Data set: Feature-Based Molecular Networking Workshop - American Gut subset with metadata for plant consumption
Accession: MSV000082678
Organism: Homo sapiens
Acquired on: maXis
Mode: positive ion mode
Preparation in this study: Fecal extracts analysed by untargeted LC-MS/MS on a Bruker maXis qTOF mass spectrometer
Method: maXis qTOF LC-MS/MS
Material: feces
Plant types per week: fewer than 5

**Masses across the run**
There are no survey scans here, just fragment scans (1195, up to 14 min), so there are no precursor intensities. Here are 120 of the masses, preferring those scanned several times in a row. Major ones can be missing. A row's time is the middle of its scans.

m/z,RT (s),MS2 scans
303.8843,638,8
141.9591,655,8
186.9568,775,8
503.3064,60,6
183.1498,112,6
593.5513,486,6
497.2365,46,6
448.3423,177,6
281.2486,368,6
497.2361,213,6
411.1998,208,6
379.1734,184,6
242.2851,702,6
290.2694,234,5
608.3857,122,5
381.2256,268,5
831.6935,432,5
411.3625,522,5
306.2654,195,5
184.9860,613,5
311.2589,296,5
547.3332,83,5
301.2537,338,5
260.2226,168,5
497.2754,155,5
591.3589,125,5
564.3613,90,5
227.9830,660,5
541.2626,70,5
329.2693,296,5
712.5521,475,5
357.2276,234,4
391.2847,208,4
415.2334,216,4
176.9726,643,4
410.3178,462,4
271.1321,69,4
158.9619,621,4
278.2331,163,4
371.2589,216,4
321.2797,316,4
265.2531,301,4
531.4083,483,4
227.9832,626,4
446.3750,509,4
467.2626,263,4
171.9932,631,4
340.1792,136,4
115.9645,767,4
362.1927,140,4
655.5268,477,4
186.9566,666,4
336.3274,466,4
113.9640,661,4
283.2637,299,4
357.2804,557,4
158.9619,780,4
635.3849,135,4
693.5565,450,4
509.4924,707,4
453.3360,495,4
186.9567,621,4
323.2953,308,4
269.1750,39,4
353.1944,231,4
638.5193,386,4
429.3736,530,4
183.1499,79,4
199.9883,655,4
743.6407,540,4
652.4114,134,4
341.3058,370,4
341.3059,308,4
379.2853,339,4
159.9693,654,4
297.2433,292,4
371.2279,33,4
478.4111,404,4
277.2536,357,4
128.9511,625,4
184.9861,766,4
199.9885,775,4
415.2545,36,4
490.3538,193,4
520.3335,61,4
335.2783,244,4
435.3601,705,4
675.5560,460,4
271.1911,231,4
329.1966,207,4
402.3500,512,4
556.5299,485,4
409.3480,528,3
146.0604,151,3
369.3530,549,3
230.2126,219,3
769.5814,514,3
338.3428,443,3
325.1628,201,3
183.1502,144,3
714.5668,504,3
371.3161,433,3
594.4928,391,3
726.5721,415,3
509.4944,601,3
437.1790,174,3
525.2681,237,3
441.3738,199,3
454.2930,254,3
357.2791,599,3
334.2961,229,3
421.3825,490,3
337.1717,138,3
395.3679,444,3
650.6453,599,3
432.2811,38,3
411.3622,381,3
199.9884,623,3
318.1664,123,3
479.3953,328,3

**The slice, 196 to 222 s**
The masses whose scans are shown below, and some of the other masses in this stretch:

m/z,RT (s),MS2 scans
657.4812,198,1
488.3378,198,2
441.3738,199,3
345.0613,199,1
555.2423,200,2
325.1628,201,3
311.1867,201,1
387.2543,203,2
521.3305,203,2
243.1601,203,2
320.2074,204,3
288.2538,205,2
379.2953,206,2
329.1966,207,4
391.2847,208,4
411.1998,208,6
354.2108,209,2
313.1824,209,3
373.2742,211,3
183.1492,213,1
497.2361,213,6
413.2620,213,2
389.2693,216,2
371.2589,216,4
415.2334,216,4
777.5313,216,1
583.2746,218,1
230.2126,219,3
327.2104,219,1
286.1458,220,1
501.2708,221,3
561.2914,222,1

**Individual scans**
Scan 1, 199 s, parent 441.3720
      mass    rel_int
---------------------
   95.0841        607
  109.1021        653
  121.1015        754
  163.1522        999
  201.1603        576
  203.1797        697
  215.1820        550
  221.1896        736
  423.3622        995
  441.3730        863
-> The ion is C30H49O2+. Likely class: Prenol lipids.
Peak formulas, by exact mass: 109.1021: C8H13+; 121.1015: C9H13+; 203.1797: C15H23+; 221.1896: C15H25O+; 423.3622: C30H47O+ loss of H2O; 441.3730: precursor

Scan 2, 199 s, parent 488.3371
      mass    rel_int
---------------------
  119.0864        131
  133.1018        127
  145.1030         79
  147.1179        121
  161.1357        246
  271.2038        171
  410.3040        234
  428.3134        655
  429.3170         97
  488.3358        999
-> Ion formula probably C29H46NO5+. This scan alone may not settle the call.

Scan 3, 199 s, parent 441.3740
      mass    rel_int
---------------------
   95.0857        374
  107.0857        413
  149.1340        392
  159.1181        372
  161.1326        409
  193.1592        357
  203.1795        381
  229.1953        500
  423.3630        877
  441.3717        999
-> The ion is C30H49O2+. Likely class: Prenol lipids.
Peak formulas, by exact mass: 95.0857: C7H11+; 107.0857: C8H11+; 149.1340: C11H17+; 159.1181: C12H15+; 161.1326: C12H17+; 193.1592: C13H21O+; 203.1795: C15H23+; 229.1953: C17H25+; 423.3630: C30H47O+ loss of H2O; 441.3717: precursor

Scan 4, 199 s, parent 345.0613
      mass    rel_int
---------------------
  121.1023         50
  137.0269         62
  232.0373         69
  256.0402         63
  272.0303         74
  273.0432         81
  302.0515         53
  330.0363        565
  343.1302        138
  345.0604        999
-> Ion formula probably C17H13O8+.
Peak formulas, by exact mass: 232.0373: C12H8O5+•; 272.0303: C14H8O6+•; 330.0363: C16H10O8+•; 345.0604: precursor

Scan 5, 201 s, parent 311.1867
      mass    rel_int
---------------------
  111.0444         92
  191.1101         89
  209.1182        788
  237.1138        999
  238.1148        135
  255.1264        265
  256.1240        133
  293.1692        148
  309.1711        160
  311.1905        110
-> Ion formula probably C17H27O5+. Another ion of the same compound would help confirm this.
Peak formulas, by exact mass: 111.0444: C6H7O2+; 209.1182: C12H17O3+; 237.1138: C13H17O4+ loss of C4H10O

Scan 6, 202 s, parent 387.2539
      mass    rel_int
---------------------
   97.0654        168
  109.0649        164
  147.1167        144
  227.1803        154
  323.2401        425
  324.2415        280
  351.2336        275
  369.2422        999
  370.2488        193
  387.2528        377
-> The ion is C24H35O4+. Likely class: Steroids and steroid derivatives.
Peak formulas, by exact mass: 97.0654: C6H9O+; 109.0649: C7H9O+; 147.1167: C11H15+; 227.1803: C17H23+; 323.2401: C23H31O+ loss of CH2O2 + H2O; 351.2336: C24H31O2+ loss of 2 H2O; 369.2422: C24H33O3+ loss of H2O; 370.2488: C24H34O3+•; 387.2528: precursor

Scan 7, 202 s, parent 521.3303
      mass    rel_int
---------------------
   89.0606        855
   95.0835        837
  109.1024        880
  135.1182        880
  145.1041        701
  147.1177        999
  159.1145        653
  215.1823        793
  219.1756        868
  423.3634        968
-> Ion formula probably C30H49O5S+.
Peak formulas, by exact mass: 109.1024: C8H13+; 135.1182: C10H15+; 145.1041: C8H17S+; 147.1177: C11H15+; 215.1823: C13H27S+; 219.1756: C15H23O+; 423.3634: C30H47O+ loss of H2O4S

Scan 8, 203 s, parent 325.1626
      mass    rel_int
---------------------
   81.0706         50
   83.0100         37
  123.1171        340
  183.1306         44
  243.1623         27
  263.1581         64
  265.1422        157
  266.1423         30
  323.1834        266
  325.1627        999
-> C15H26NaO6+; most likely C15H26O6 as [M+Na]+. No structure assigned.
Peak formulas, by exact mass: 81.0706: C6H9+; 83.0100: C2H4NaO2+; 123.1171: C9H15+; 265.1422: C13H22NaO4+ loss of C2H4O2; 325.1627: precursor
Ranked candidates for C15H26O6 [M+Na]+: 2,2-bis(acetyloxymethyl)heptyl acetate, CCCCCC(COC(C)=O)(COC(C)=O)COC(C)=O 0.08; (3,6-diacetyloxy-2,4-dimethylheptyl) acetate, CC(=O)OCC(C)C(OC(C)=O)C(C)CC(C)OC(C)=O 0.08; something else 0.84

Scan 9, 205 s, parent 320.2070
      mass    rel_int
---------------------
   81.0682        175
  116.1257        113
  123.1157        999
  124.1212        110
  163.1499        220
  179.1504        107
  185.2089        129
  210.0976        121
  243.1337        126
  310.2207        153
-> Elutes with scan 8, and together they fit one molecule, C15H26O6, as [M+Na]+ there and [M+NH4]+ here. That would make the ion C15H30NO6+.

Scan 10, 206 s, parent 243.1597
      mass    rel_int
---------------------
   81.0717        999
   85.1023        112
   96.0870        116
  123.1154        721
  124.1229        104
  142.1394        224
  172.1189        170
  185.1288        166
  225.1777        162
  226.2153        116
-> The ion is C13H23O4+. This scan alone may not settle the call. Much of the strong signal is not assigned to this ion.

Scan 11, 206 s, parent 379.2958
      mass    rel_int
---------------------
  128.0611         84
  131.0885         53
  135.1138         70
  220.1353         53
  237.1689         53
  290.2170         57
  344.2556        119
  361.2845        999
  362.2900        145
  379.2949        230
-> Ion formula probably C22H39N2O3+.
Peak formulas, by exact mass: 135.1138: C5H15N2O2+; 220.1353: C13H18NO2+; 361.2845: C22H37N2O2+ loss of H2O; 379.2949: precursor

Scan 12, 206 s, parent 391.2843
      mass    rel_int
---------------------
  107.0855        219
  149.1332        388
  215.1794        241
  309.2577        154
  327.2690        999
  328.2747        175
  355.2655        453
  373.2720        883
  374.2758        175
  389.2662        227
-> The ion is C24H39O4+. Likely class: Steroids and steroid derivatives.
Peak formulas, by exact mass: 107.0855: C8H11+; 149.1332: C11H17+; 215.1794: C16H23+; 309.2577: C23H33+; 327.2690: C23H35O+ loss of CH2O2 + H2O; 355.2655: C24H35O2+ loss of 2 H2O; 373.2720: C24H37O3+ loss of H2O

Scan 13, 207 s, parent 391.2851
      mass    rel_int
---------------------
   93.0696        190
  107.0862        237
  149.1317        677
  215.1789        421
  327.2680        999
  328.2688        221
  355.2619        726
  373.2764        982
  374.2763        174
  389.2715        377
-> The ion is C24H39O4+. Likely class: Steroids and steroid derivatives.
Peak formulas, by exact mass: 93.0696: C7H9+; 107.0862: C8H11+; 149.1317: C11H17+; 215.1789: C16H23+; 327.2680: C23H35O+ loss of CH2O2 + H2O; 355.2619: C24H35O2+ loss of 2 H2O; 373.2764: C24H37O3+ loss of H2O

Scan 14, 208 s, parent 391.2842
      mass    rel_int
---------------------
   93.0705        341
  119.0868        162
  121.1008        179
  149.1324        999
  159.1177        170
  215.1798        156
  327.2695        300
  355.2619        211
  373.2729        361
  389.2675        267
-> The ion is C24H39O4+. Likely class: Steroids and steroid derivatives.
Peak formulas, by exact mass: 93.0705: C7H9+; 119.0868: C9H11+; 121.1008: C9H13+; 149.1324: C11H17+; 159.1177: C12H15+; 215.1798: C16H23+; 327.2695: C23H35O+ loss of CH2O2 + H2O; 355.2619: C24H35O2+ loss of 2 H2O; 373.2729: C24H37O3+ loss of H2O

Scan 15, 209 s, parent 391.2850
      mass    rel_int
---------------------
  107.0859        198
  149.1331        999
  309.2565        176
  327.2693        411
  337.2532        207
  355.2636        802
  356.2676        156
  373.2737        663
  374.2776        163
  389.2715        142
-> C24H39O4+; most likely C24H38O4 as [M+H]+. No structure assigned. Likely class: Steroids and steroid derivatives.
Peak formulas, by exact mass: 107.0859: C8H11+; 149.1331: C11H17+; 309.2565: C23H33+; 327.2693: C23H35O+ loss of CH2O2 + H2O; 337.2532: C24H33O+ loss of 3 H2O; 355.2636: C24H35O2+ loss of 2 H2O; 373.2737: C24H37O3+ loss of H2O
Ranked candidates for C24H38O4 [M+H]+: 12-Ketolithocholic acid, CC(CCC(=O)O)C1CCC2C3CCC4CC(O)CCC4(C)C3CC(=O)C12C 0.21; 3beta-Hydroxy-11-oxo-5beta-cholan-24-oic Acid, CC(CCC(=O)O)C1CCC2C3CCC4CC(O)CCC4(C)C3C(=O)CC12C 0.06; 3a,7k-chenodeoxy-cholic-acid, CC(CCC(=O)O)C1CCC2C3C(=O)CC4CC(O)CCC4(C)C3CCC12C 0.06; 7beta-Hydroxy-12-oxo-5beta-cholan-24-oic Acid, CC(CCC(=O)O)C1CCC2C3C(O)CC4CCCCC4(C)C3CC(=O)C12C 0.03; something else 0.64

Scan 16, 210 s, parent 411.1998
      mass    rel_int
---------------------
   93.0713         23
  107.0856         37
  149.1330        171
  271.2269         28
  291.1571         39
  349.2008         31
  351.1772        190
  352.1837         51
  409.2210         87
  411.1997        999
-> C19H32NaO8+; most likely C19H32O8 as [M+Na]+. No structure assigned. Likely class: Carboxylic acids and derivatives.
Peak formulas, by exact mass: 93.0713: C7H9+; 107.0856: C8H11+; 149.1330: C11H17+; 271.2269: C16H31O3+; 291.1571: C15H24NaO4+; 349.2008: C18H30NaO5+ loss of CH2O3; 351.1772: C17H28NaO6+ loss of C2H4O2; 411.1997: precursor

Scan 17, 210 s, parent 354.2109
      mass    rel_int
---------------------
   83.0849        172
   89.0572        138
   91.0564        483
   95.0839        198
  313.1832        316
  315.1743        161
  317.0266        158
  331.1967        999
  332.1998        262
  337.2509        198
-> Fragments with one fitting formula: 83.0849 C6H11+.

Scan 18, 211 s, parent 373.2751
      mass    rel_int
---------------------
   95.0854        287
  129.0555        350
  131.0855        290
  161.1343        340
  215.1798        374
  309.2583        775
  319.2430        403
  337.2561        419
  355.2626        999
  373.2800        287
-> Elutes with scan 15, and together they fit one molecule, C24H38O4, as [M+H]+ there and [M+H-H2O]+ here. The ion is then C24H37O3+.
Peak formulas, by exact mass: 95.0854: C7H11+; 129.0555: C6H9O3+; 131.0855: C10H11+; 215.1798: C16H23+; 309.2583: C23H33+ loss of CH2O2 + H2O; 319.2430: C24H31+ loss of 3 H2O; 355.2626: C24H35O2+ loss of H2O

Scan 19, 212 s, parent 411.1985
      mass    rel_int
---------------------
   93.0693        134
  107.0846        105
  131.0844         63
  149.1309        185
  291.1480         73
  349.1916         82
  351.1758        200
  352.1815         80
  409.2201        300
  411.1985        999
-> Ion formula probably C19H32NaO8+.

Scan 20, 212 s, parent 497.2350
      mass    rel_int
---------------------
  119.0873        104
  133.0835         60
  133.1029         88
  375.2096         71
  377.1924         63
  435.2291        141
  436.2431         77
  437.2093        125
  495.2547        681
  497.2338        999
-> Unassigned.

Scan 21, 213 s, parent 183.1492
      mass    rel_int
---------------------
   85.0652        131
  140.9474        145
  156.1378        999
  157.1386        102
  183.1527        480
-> C10H19N2O+; most likely C10H18N2O as [M+H]+. No structure assigned.
Peak formulas, by exact mass: 85.0652: C5H9O+ loss of C5H10N2; 156.1378: C9H18NO+ loss of HCN

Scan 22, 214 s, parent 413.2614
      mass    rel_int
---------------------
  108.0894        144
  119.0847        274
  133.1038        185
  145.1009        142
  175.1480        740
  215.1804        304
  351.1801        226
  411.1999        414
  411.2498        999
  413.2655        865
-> Not annotated.

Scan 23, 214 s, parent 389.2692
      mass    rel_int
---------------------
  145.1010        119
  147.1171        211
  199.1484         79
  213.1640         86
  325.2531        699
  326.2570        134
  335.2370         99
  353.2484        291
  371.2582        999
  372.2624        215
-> The ion is C24H37O4+. Likely class: Steroids and steroid derivatives.
Peak formulas, by exact mass: 145.1010: C11H13+; 147.1171: C11H15+; 199.1484: C15H19+; 213.1640: C16H21+; 325.2531: C23H33O+ loss of CH2O2 + H2O; 335.2370: C24H31O+ loss of 3 H2O; 353.2484: C24H33O2+ loss of 2 H2O; 371.2582: C24H35O3+ loss of H2O

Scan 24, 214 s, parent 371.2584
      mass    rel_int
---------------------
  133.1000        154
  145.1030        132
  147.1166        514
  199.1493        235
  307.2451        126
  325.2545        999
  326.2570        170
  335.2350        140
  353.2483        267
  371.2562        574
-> The ion is C24H35O3+. Likely class: Steroids and steroid derivatives.
Peak formulas, by exact mass: 147.1166: C11H15+; 199.1493: C15H19+; 307.2451: C23H31+ loss of CH2O2 + H2O; 325.2545: C23H33O+ loss of CH2O2; 353.2483: C24H33O2+ loss of H2O; 371.2562: precursor

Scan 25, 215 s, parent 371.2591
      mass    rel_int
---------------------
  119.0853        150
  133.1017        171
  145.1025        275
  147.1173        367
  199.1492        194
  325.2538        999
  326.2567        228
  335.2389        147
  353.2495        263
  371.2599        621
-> The ion is C24H35O3+. Likely class: Steroids and steroid derivatives.
Peak formulas, by exact mass: 119.0853: C9H11+; 133.1017: C10H13+; 145.1025: C11H13+; 147.1173: C11H15+; 199.1492: C15H19+; 325.2538: C23H33O+ loss of CH2O2; 335.2389: C24H31O+ loss of 2 H2O; 353.2495: C24H33O2+ loss of H2O; 371.2599: precursor

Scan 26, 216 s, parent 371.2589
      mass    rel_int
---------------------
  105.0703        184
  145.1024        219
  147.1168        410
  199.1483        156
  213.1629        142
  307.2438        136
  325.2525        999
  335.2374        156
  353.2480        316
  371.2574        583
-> The ion is C24H35O3+. Likely class: Steroids and steroid derivatives.
Peak formulas, by exact mass: 105.0703: C8H9+; 145.1024: C11H13+; 147.1168: C11H15+; 199.1483: C15H19+; 213.1629: C16H21+; 307.2438: C23H31+ loss of CH2O2 + H2O; 325.2525: C23H33O+ loss of CH2O2; 335.2374: C24H31O+ loss of 2 H2O; 353.2480: C24H33O2+ loss of H2O; 371.2574: precursor

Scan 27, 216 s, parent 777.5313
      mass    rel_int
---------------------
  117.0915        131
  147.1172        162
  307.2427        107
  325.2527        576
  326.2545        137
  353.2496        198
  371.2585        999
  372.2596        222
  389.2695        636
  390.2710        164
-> The ion is C48H73O8+. Likely class: Steroids and steroid derivatives.
Peak formulas, by exact mass: 117.0915: C6H13O2+; 147.1172: C11H15+; 307.2427: C23H31+; 325.2527: C23H33O+; 353.2496: C24H33O2+; 371.2585: C24H35O3+; 389.2695: C24H37O4+

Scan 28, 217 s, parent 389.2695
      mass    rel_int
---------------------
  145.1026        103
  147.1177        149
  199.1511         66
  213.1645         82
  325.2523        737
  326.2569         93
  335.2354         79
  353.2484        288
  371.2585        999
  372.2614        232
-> The ion is C24H37O4+. Likely class: Steroids and steroid derivatives.
Peak formulas, by exact mass: 145.1026: C11H13+; 147.1177: C11H15+; 213.1645: C16H21+; 325.2523: C23H33O+ loss of CH2O2 + H2O; 335.2354: C24H31O+ loss of 3 H2O; 353.2484: C24H33O2+ loss of 2 H2O; 371.2585: C24H35O3+ loss of H2O

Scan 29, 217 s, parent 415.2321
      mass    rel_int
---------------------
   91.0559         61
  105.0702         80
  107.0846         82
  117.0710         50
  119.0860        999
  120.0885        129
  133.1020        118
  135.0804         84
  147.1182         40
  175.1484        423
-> C21H35O8+; most likely C21H34O8 as [M+H]+. No structure assigned.
Peak formulas, by exact mass: 105.0702: C8H9+; 117.0710: C9H9+; 119.0860: C9H11+; 133.1020: C10H13+; 135.0804: C9H11O+; 175.1484: C13H19+
Ranked candidates for C21H34O8 [M+H]+: CC(=O)OC(C)C=CC1=C(C)CC(OC2OC(CO)C(O)C(O)C2O)CC1(C)C (in silico) 0.11; something else 0.89

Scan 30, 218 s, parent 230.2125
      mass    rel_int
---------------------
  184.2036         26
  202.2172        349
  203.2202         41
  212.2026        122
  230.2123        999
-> C13H28NO2+; most likely C13H27NO2 as [M+H]+. No structure assigned.
Peak formulas, by exact mass: 202.2172: C12H28NO+ loss of CO; 212.2026: C13H26NO+ loss of H2O; 230.2123: precursor

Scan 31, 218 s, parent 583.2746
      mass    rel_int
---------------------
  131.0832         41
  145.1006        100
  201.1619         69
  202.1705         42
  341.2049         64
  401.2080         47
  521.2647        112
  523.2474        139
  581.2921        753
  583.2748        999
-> Unassigned.

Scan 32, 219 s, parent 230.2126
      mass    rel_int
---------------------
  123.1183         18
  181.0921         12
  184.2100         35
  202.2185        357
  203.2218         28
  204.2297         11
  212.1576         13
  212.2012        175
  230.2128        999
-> C13H28NO2+; most likely C13H27NO2 as [M+H]+. No structure assigned.
Peak formulas, by exact mass: 123.1183: C9H15+; 202.2185: C12H28NO+ loss of CO; 212.2012: C13H26NO+ loss of H2O; 230.2128: precursor

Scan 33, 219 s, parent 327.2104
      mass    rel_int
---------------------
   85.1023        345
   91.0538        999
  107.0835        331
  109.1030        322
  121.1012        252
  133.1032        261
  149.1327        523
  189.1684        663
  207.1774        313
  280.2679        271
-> Fragments with one fitting formula: 149.1327 C11H17+, 121.1012 C9H13+, 85.1023 C6H13+. Tentative formulas, best first: C17H31N2O2S+, score 0.12.

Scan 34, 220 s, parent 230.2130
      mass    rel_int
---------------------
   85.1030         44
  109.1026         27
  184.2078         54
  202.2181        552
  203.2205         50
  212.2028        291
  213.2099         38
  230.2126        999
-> C13H28NO2+; most likely C13H27NO2 as [M+H]+. No structure assigned.
Peak formulas, by exact mass: 109.1026: C8H13+; 184.2078: C12H26N+ loss of CH2O2; 202.2181: C12H28NO+ loss of CO; 212.2028: C13H26NO+ loss of H2O; 230.2126: precursor

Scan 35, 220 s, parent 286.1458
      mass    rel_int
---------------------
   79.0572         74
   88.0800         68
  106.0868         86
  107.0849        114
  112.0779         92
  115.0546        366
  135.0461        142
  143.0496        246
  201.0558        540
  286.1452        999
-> [M+H]+ of C17H19NO3, probably Piperine, O=C(C=CC=Cc1ccc2c(c1)OCO2)N1CCCCC1. Likely class: Benzodioxoles.
Peak formulas, by exact mass: 106.0868: C4H12NO2+; 107.0849: C8H11+; 115.0546: C9H7+; 143.0496: C10H7O+; 201.0558: C12H9O3+ (*C(=O)C=CC=Cc1ccc2c(c1)OCO2); 286.1452: precursor
Ranked candidates for C17H19NO3 [M+H]+: Piperine, O=C(C=CC=Cc1ccc2c(c1)OCO2)N1CCCCC1 0.87; something else 0.13

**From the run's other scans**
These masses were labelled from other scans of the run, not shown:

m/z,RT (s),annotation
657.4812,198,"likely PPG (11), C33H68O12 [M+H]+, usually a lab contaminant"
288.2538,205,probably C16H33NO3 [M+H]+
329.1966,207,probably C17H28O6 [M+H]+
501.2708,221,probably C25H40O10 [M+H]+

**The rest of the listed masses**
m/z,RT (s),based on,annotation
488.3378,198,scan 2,tentatively C29H46NO5+
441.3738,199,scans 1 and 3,C30H49O2+
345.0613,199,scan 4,tentatively C17H13O8+
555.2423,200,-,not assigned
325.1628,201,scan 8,probably C15H26O6 [M+Na]+
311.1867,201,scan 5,tentatively C17H27O5+
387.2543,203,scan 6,C24H35O4+
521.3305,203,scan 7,tentatively C30H49O5S+
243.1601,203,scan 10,probably C13H23O4+ (the spectrum may be mixed)
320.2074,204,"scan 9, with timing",probably [M+NH4]+ of the molecule that gives 325.1628 (C15H26O6)
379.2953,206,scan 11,tentatively C22H39N2O3+
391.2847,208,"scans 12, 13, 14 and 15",probably C24H38O4 [M+H]+
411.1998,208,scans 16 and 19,probably C19H32O8 [M+Na]+
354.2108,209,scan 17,not assigned
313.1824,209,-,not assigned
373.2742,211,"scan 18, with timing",probably [M+H-H2O]+ of the molecule that gives 391.2847 (C24H38O4)
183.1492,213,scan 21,probably C10H18N2O [M+H]+
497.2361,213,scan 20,not assigned
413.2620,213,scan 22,not assigned
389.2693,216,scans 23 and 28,C24H37O4+
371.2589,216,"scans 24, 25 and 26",C24H35O3+
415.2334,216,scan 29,probably C21H34O8 [M+H]+
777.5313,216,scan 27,C48H73O8+
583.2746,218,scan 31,not assigned
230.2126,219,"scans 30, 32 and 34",probably C13H27NO2 [M+H]+
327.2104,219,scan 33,not assigned
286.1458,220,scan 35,"likely Piperine, C17H19NO3 [M+H]+"
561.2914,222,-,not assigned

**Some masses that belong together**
- At 201 s, 2 masses probably come from one molecule, C15H26O6: 325.1628 [M+Na]+ and 320.2074 [M+NH4]+.
- At 208 s, 2 masses probably come from one molecule, C24H38O4: 391.2847 [M+H]+ and 373.2742 [M+H-H2O]+.